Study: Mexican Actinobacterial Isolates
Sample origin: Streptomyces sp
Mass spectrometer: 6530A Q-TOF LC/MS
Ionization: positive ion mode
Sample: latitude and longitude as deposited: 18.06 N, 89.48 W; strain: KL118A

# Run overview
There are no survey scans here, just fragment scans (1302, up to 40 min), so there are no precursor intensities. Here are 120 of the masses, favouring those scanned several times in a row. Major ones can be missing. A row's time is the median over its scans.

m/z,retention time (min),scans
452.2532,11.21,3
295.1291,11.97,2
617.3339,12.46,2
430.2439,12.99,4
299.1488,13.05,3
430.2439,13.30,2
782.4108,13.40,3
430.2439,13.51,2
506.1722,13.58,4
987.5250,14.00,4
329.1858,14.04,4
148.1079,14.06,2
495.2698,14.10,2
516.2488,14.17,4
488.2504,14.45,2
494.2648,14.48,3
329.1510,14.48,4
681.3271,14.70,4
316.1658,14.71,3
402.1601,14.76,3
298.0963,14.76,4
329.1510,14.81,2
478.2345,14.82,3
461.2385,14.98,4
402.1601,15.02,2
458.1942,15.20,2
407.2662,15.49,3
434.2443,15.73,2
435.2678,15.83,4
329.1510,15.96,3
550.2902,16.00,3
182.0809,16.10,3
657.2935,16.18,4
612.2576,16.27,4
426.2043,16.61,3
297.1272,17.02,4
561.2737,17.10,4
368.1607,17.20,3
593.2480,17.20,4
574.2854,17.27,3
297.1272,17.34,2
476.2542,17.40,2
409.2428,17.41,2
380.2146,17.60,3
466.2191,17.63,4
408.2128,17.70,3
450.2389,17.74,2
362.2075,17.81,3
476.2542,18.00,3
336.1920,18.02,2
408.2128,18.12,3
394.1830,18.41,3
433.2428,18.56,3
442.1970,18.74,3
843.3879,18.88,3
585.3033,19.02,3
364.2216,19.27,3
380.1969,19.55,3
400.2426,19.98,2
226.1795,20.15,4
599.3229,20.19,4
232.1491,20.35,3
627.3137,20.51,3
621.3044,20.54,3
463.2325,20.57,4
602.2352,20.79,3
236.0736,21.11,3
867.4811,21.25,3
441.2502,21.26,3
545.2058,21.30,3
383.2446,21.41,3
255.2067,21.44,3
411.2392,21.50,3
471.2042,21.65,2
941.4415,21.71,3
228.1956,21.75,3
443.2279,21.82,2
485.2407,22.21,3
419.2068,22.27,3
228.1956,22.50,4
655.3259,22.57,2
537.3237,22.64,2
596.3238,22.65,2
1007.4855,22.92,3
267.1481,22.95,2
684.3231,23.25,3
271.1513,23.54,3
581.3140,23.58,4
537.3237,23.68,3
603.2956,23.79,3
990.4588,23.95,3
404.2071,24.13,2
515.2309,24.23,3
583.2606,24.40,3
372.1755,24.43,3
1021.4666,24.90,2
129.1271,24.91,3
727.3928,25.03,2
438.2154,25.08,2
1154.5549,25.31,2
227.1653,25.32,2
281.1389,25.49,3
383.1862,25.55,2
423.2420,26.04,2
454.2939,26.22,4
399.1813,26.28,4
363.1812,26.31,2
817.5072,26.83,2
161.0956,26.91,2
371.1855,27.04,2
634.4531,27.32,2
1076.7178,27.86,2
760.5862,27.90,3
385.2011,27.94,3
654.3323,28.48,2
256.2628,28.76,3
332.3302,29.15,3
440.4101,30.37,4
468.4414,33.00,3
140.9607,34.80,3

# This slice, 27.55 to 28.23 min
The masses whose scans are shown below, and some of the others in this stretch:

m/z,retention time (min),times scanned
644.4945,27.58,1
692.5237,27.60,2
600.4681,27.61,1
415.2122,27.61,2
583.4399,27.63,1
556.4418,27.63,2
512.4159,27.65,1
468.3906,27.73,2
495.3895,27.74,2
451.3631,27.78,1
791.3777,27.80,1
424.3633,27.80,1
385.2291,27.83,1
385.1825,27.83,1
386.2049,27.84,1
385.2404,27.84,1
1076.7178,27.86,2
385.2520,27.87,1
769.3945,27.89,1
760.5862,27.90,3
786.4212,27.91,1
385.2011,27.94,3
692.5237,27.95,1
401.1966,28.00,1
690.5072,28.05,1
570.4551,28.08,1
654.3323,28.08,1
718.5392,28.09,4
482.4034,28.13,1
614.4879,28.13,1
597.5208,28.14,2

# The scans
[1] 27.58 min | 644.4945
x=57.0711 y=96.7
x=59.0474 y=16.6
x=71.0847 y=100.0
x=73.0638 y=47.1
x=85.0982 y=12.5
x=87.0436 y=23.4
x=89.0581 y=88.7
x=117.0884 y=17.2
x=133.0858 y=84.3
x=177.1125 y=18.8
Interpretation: Tentatively CCCCCCCCCCCCOCCOCCOCCOCCOCCOCCOCCOCCOCCOCCO or a related isomer (C32H66O11, [M+NH4]+). Class: Organooxygen compounds.
Peak formulas, by exact mass:
57.0711: C4H9+
59.0474: C3H7O+
71.0847: C5H11+
73.0638: C4H9O+
87.0436: C4H7O2+
89.0581: C4H9O2+
117.0884: C6H13O2+
133.0858: C6H13O3+
177.1125: C8H17O4+

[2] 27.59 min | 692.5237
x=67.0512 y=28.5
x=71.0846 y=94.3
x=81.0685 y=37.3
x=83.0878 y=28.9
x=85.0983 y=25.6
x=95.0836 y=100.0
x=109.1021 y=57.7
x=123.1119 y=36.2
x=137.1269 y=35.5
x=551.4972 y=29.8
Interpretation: The ion is C37H75NO8P+. Class: Glycerophospholipids. A better scan would help confirm this.
Peak formulas, by exact mass:
71.0846: C5H11+
81.0685: C6H9+
95.0836: C7H11+
109.1021: C8H13+
551.4972: C35H67O4+ (C2H8NO4P lost)

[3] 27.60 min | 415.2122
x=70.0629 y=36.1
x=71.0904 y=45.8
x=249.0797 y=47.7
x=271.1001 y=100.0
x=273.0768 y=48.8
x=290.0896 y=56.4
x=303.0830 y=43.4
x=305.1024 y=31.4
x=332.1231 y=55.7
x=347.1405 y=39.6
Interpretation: Fragments with one fitting formula: 70.0629 C4H8N+. Ranked ion formulas (unconfirmed): C25H27N4O2+, score 0.11.

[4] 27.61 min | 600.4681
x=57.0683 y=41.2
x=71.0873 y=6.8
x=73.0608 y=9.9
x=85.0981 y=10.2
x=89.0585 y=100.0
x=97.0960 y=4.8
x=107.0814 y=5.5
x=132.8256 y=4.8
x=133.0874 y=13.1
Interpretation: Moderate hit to Polidocanol, CCCCCCCCCCCCOCCOCCOCCOCCOCCOCCOCCOCCOCCO; C30H62O10 as [M+NH4]+. The formula is firmer than the structure. Branching and double-bond position are not determined by this spectrum.
Peak formulas, by exact mass:
57.0683: C4H9+
89.0585: C4H9O2+

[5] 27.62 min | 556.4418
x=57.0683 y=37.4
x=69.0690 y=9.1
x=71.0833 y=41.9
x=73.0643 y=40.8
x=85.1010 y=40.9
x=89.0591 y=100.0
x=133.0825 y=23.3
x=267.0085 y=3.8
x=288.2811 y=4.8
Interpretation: [M+NH4]+ of C28H58O9; probably Octaethylene glycol monododecyl ether, CCCCCCCCCCCCOCCOCCOCCOCCOCCOCCOCCOCCO or a near isomer. Class: Organooxygen compounds.
Peak formulas, by exact mass:
57.0683: C4H9+
69.0690: C5H9+
71.0833: C5H11+
73.0643: C4H9O+
85.1010: C6H13+
89.0591: C4H9O2+

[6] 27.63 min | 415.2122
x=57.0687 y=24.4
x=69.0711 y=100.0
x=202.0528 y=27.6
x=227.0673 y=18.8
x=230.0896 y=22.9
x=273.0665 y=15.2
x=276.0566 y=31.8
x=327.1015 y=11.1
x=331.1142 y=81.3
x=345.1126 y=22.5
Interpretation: Fragments with one fitting formula: 69.0711 C5H9+, 57.0687 C4H9+. Ranked ion formulas (unconfirmed): C25H27N4O2+, score 0.09.

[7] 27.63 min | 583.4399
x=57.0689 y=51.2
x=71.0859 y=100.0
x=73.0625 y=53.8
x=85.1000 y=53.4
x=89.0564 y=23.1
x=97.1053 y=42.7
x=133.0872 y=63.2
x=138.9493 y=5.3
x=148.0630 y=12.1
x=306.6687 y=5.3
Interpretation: Appears at about the same time as scan 4, and together they fit one molecule, C30H62O10, as [M+NH4]+ there and [M+H]+ here. [M+H]+ of C30H62O10; probably Polidocanol, CCCCCCCCCCCCOCCOCCOCCOCCOCCOCCOCCOCCOCCO or a near isomer. Class: Organooxygen compounds.
Peak formulas, by exact mass:
57.0689: C4H9+
71.0859: C5H11+
73.0625: C4H9O+
85.1000: C6H13+

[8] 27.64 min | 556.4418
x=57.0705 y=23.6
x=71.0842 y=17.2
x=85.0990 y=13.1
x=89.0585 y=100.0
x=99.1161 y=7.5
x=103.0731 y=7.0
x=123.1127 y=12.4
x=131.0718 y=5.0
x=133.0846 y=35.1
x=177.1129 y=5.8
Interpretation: [M+NH4]+ of C28H58O9; probably Octaethylene glycol monododecyl ether, CCCCCCCCCCCCOCCOCCOCCOCCOCCOCCOCCOCCO or a near isomer. Class: Organooxygen compounds.
Peak formulas, by exact mass:
57.0705: C4H9+
71.0842: C5H11+
85.0990: C6H13+
89.0585: C4H9O2+
99.1161: C7H15+
103.0731: C5H11O2+
133.0846: C6H13O3+

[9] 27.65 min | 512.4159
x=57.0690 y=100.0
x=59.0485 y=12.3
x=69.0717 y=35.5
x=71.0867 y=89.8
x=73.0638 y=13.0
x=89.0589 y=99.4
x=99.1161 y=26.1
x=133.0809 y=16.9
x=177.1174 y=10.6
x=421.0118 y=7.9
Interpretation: Tentatively Dodecylheptaglycol, CCCCCCCCCCCCOCCOCCOCCOCCOCCOCCOCCO or a related isomer (C26H54O8, [M+NH4]+). Class: Organooxygen compounds.
Peak formulas, by exact mass:
57.0690: C4H9+
59.0485: C3H7O+
71.0867: C5H11+
73.0638: C4H9O+
89.0589: C4H9O2+
99.1161: C7H15+

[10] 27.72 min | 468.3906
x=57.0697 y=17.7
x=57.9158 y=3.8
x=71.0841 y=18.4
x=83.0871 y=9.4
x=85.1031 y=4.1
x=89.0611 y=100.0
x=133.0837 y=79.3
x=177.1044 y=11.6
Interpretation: The ion is C24H54NO7+. Class: Organooxygen compounds. A better scan would help confirm this.
Peak formulas, by exact mass:
57.0697: C4H9+
71.0841: C5H11+

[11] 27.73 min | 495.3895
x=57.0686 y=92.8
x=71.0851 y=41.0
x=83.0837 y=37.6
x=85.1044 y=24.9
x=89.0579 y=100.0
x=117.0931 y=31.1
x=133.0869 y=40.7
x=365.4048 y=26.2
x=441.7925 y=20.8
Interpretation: C26H55O8+; most likely C26H54O8 as [M+H]+. No structure assigned. Class: Organooxygen compounds.
Peak formulas, by exact mass:
57.0686: C4H9+
71.0851: C5H11+
83.0837: C6H11+
89.0579: C4H9O2+
133.0869: C6H13O3+
Chance of each structure for C26H54O8 [M+H]+:
50% Dodecylheptaglycol, CCCCCCCCCCCCOCCOCCOCCOCCOCCOCCOCCO
50% other

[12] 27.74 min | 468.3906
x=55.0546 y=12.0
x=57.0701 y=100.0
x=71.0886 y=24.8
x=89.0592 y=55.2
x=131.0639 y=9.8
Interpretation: Tentatively Hexaethylene glycol monododecyl ether, CCCCCCCCCCCCOCCOCCOCCOCCOCCOCCO or a related isomer (C24H50O7, [M+NH4]+). Class: Organooxygen compounds.
Peak formulas, by exact mass:
55.0546: C4H7+
57.0701: C4H9+

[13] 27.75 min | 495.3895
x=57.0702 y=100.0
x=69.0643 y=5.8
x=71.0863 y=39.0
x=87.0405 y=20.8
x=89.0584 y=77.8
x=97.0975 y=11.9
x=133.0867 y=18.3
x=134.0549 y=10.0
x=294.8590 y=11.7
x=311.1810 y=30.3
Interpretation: C26H55O8+; most likely C26H54O8 as [M+H]+. No structure assigned. Class: Organooxygen compounds.
Peak formulas, by exact mass:
57.0702: C4H9+
71.0863: C5H11+
89.0584: C4H9O2+
133.0867: C6H13O3+
Chance of each structure for C26H54O8 [M+H]+:
48% Dodecylheptaglycol, CCCCCCCCCCCCOCCOCCOCCOCCOCCOCCOCCO
52% other

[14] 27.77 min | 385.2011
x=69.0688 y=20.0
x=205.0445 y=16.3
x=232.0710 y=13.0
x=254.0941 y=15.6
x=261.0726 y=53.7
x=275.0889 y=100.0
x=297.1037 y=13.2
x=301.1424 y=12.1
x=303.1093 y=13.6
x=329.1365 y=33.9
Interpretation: C23H29O5+; most likely C23H28O5 as [M+H]+. No structure assigned.
Peak formulas, by exact mass:
69.0688: C5H9+
261.0726: C14H13O5+ (C9H16 lost)
275.0889: C15H15O5+ (C8H14 lost)
301.1424: C18H21O4+ (C5H8O lost)
329.1365: C19H21O5+ (C4H8 lost)

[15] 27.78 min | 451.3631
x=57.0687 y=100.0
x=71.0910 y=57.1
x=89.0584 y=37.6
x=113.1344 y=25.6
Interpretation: Elutes with scan 12, and the two masses fit one molecule, C24H50O7, as [M+NH4]+ there and [M+H]+ here. That would make the ion C24H51O7+.
Peak formulas, by exact mass:
57.0687: C4H9+
Chance of each structure for C24H50O7 [M+H]+:
38% Hexaethylene glycol monododecyl ether, CCCCCCCCCCCCOCCOCCOCCOCCOCCOCCO
62% other

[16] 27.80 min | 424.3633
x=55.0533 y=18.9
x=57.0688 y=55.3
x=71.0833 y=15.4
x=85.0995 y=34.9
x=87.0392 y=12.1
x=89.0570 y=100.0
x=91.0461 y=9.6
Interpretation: The ion is C22H50NO6+.
Peak formulas, by exact mass:
55.0533: C4H7+
57.0688: C4H9+
71.0833: C5H11+
85.0995: C6H13+

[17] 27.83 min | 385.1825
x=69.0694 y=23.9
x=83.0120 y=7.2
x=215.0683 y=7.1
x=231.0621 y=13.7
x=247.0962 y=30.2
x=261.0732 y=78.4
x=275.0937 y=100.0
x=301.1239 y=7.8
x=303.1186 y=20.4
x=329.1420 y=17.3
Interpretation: Fragments with one fitting formula: 69.0694 C5H9+.

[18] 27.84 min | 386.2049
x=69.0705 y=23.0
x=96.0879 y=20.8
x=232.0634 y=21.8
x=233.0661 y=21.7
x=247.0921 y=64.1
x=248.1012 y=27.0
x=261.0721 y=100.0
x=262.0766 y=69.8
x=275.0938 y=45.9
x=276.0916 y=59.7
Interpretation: Ion formula probably C23H29O5+. What was isolated is the M+1 isotope of that ion.

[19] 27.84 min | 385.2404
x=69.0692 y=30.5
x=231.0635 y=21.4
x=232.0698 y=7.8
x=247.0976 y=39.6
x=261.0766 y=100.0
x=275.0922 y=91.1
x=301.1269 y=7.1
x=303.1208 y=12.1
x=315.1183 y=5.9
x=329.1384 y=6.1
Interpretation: Fragments with one fitting formula: 69.0692 C5H9+.

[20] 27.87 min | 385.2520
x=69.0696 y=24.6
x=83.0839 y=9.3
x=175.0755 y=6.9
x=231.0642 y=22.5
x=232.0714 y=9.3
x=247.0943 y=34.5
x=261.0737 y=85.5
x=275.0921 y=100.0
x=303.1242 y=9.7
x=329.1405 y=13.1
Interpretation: Fragments with one fitting formula: 83.0839 C6H11+, 69.0696 C5H9+.

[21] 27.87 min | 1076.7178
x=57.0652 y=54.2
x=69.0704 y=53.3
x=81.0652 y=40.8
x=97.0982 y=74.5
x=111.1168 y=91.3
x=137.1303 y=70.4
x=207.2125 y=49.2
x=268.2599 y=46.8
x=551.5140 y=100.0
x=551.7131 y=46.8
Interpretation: Fragments with one fitting formula: 111.1168 C8H15+, 69.0704 C5H9+.

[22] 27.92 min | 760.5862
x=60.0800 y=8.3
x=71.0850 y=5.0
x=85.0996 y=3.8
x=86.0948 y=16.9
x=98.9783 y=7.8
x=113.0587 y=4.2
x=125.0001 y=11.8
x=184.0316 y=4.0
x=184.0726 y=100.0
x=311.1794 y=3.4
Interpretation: Level 3: PC 34:1 | C42H82NO8P | [M+H]+.
Peak formulas, by exact mass:
60.0800: C3H10N+
71.0850: C5H11+
86.0948: C5H12N+
113.0587: C6H9O2+
125.0001: C2H6O4P+

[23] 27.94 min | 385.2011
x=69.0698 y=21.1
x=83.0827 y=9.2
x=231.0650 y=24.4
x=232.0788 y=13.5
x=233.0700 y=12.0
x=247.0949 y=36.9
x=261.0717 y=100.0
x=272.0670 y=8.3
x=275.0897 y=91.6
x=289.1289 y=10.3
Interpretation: Ion formula probably C23H29O5+. A better scan would help confirm this.
Peak formulas, by exact mass:
69.0698: C5H9+
231.0650: C13H11O4+ (C10H18O lost)
247.0949: C14H15O4+ (C9H14O lost)
261.0717: C14H13O5+ (C9H16 lost)
275.0897: C15H15O5+ (C8H14 lost)

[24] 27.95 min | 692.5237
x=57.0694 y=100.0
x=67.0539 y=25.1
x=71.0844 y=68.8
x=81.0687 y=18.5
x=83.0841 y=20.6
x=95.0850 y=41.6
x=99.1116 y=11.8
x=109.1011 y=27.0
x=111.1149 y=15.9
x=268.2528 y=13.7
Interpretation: The ion is C37H75NO8P+.
Peak formulas, by exact mass:
57.0694: C4H9+
67.0539: C5H7+
71.0844: C5H11+
81.0687: C6H9+
83.0841: C6H11+
95.0850: C7H11+
109.1011: C8H13+
111.1149: C8H15+

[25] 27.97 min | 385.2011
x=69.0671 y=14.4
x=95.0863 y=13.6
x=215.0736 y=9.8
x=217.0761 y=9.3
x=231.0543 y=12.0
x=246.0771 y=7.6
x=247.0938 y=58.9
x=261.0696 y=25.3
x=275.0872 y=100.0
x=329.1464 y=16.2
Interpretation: C23H29O5+; most likely C23H28O5 as [M+H]+. No structure assigned. A better scan would help confirm this.
Peak formulas, by exact mass:
95.0863: C7H11+
247.0938: C14H15O4+ (C9H14O lost)
275.0872: C15H15O5+ (C8H14 lost)

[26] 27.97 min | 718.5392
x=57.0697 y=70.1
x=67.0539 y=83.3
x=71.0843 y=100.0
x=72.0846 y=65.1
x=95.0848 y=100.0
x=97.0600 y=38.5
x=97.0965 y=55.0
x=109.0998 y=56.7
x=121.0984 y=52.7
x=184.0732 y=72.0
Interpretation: Level 3: PC 31:1 | C39H76NO8P | [M+H]+.
Peak formulas, by exact mass:
57.0697: C4H9+
67.0539: C5H7+
71.0843: C5H11+
95.0848: C7H11+
109.0998: C8H13+

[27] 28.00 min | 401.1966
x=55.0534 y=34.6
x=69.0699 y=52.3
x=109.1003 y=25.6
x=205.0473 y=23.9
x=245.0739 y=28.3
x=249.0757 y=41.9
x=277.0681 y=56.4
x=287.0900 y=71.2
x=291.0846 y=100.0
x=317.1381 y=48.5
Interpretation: Ion formula probably C23H29O6+.
Peak formulas, by exact mass:
55.0534: C4H7+
69.0699: C5H9+
109.1003: C8H13+
205.0473: C11H9O4+ (C12H20O2 lost)
249.0757: C13H13O5+ (C10H16O lost)
277.0681: C14H13O6+ (C9H16 lost)
287.0900: C16H15O5+ (C7H14O lost)
291.0846: C15H15O6+ (C8H14 lost)
317.1381: C18H21O5+ (C5H8O lost)

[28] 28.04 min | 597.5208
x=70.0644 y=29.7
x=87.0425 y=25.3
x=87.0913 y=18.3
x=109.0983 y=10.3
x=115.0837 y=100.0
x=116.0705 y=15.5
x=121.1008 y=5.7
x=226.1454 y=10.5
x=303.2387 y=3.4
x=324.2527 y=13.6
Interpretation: Ion formula probably C35H69N2O5+. A better scan would help confirm this.
Peak formulas, by exact mass:
70.0644: C4H8N+
87.0425: C4H7O2+
87.0913: C4H11N2+
116.0705: C5H10NO2+
121.1008: C9H13+
324.2527: C19H34NO3+
Chance of each structure for C35H68N2O5 [M+H]+:
22% 5-amino-2-(9-decanoyloxyicosanoylamino)pentanoic acid, CCCCCCCCCCCC(CCCCCCCC(=O)NC(CCCN)C(=O)O)OC(=O)CCCCCCCCC
4% 5-amino-2-(9-undecanoyloxynonadecanoylamino)pentanoic acid, CCCCCCCCCCC(=O)OC(CCCCCCCCCC)CCCCCCCC(=O)NC(CCCN)C(=O)O
4% CCCCCCCCCCCCCCCC(=O)OC(CCCCCC)CCCCCCC(=O)NC(CCCN)C(=O)O
3% 5-amino-2-(9-dodecanoyloxyoctadecanoylamino)pentanoic acid, CCCCCCCCCCCC(=O)OC(CCCCCCCCC)CCCCCCCC(=O)NC(CCCN)C(=O)O
3% 5-amino-2-(7-icosanoyloxydecanoylamino)pentanoic acid, CCCCCCCCCCCCCCCCCCCC(=O)OC(CCC)CCCCCC(=O)NC(CCCN)C(=O)O
64% other

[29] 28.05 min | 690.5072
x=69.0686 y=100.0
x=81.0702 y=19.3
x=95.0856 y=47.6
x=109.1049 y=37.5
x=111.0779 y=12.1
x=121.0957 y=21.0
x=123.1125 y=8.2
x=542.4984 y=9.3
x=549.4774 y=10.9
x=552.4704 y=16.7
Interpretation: C37H73NO8P+; most likely C37H72NO8P as [M+H]+. No structure assigned. Class: Glycerophospholipids.
Peak formulas, by exact mass:
69.0686: C5H9+
81.0702: C6H9+
95.0856: C7H11+
111.0779: C7H11O+
552.4704: C30H67NO5P+ (C7H6O3 lost)

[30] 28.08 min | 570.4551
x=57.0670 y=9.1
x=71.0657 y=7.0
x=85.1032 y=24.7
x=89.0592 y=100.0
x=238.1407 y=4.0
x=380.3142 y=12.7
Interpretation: Ion formula probably C29H64NO9+. A better scan would help confirm this.
Peak formulas, by exact mass:
89.0592: C4H9O2+
Chance of each structure for C29H60O9 [M+NH4]+:
12% CCCCCCCCCCCCCOCCOCCOCCOCCOCCOCCOCCOCCO
8% CCCCCCCCCCCC(C)OCCOCCOCCOCCOCCOCCOCCOCCO
80% other

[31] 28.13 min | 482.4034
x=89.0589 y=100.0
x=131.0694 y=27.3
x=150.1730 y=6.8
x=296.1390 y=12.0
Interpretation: C25H56NO7+; most likely C25H52O7 as [M+NH4]+. No structure assigned. A better scan would help confirm this.
Peak formulas, by exact mass:
131.0694: C6H11O3+
Chance of each structure for C25H52O7 [M+NH4]+:
39% CCCCCCCCCCCCCOCCOCCOCCOCCOCCOCCO
61% other

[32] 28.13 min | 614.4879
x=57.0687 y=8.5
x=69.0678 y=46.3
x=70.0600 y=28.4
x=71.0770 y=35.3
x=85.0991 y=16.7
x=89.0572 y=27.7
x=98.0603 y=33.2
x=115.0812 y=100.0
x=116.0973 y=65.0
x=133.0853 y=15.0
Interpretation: Fragments with one fitting formula: 85.0991 C6H13+, 69.0678 C5H9+, 57.0687 C4H9+.

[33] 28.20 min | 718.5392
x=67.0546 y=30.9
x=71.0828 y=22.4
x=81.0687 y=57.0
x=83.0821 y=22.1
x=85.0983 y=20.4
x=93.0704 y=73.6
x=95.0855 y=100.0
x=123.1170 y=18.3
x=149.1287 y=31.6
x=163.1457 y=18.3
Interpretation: C39H77NO8P+; most likely C39H76NO8P as [M+H]+. No structure assigned.
Peak formulas, by exact mass:
67.0546: C5H7+
81.0687: C6H9+
93.0704: C7H9+
95.0855: C7H11+
123.1170: C9H15+
163.1457: C12H19+

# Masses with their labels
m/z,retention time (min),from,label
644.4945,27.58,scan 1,"tentatively CCCCCCCCCCCCOCCOCCOCCOCCOCCOCCOCCOCCOCCOCCO or an isomer, C32H66O11 [M+NH4]+, usually a lab contaminant"
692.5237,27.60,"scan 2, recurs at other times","probably C37H75NO8P+ (perhaps background, or a peak's tail)"
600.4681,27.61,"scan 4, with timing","probably [M+NH4]+ of the molecule that gives 583.4399 (likely Polidocanol or an isomer), usually a lab contaminant"
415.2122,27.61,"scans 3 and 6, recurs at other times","no label (perhaps background, or a peak's tail)"
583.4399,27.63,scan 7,"likely Polidocanol or an isomer, C30H62O10 [M+H]+, usually a lab contaminant"
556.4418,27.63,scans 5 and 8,"likely Octaethylene glycol monododecyl ether or an isomer, C28H58O9 [M+NH4]+, usually a lab contaminant"
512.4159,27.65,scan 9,"tentatively Dodecylheptaglycol or an isomer, C26H54O8 [M+NH4]+, usually a lab contaminant"
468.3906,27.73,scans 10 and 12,"tentatively Hexaethylene glycol monododecyl ether or an isomer, C24H50O7 [M+NH4]+, usually a lab contaminant"
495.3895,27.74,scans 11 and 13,probably C26H54O8 [M+H]+
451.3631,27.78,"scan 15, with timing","probably [M+H]+ of the molecule that gives 468.3906 (tentatively Hexaethylene glycol monododecyl ether or an isomer), usually a lab contaminant"
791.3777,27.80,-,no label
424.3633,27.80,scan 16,"C22H50NO6+, in a PEG-type series, so probably a contaminant"
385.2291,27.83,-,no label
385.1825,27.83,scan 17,no label
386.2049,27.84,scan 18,perhaps an isotope peak of C23H29O5+
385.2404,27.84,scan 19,no label
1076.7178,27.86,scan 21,no label
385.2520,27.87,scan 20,no label
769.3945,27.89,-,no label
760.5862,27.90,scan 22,"PC 34:1, C42H82NO8P [M+H]+"
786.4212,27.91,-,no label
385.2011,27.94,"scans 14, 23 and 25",probably C23H28O5 [M+H]+
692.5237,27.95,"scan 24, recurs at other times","C37H75NO8P+ (perhaps background, or a peak's tail)"
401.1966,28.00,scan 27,tentatively C23H29O6+
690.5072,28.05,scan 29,probably C37H72NO8P [M+H]+
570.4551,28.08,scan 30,tentatively C29H64NO9+
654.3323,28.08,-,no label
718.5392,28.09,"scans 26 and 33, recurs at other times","PC 31:1, C39H76NO8P [M+H]+ (perhaps background, or a peak's tail)"
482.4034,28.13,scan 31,probably C25H52O7 [M+NH4]+
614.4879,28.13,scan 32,no label
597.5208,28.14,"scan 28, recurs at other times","tentatively C35H69N2O5+ (perhaps background, or a peak's tail)"

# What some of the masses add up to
- At 27.63 min, 2 masses probably come from one molecule, likely Polidocanol or an isomer (C30H62O10), usually a lab contaminant: 583.4399 [M+H]+ and 600.4681 [M+NH4]+.
- At 27.73 min, 2 masses probably come from one molecule, tentatively Hexaethylene glycol monododecyl ether or an isomer (C24H50O7), usually a lab contaminant: 468.3906 [M+NH4]+ and 451.3631 [M+H]+.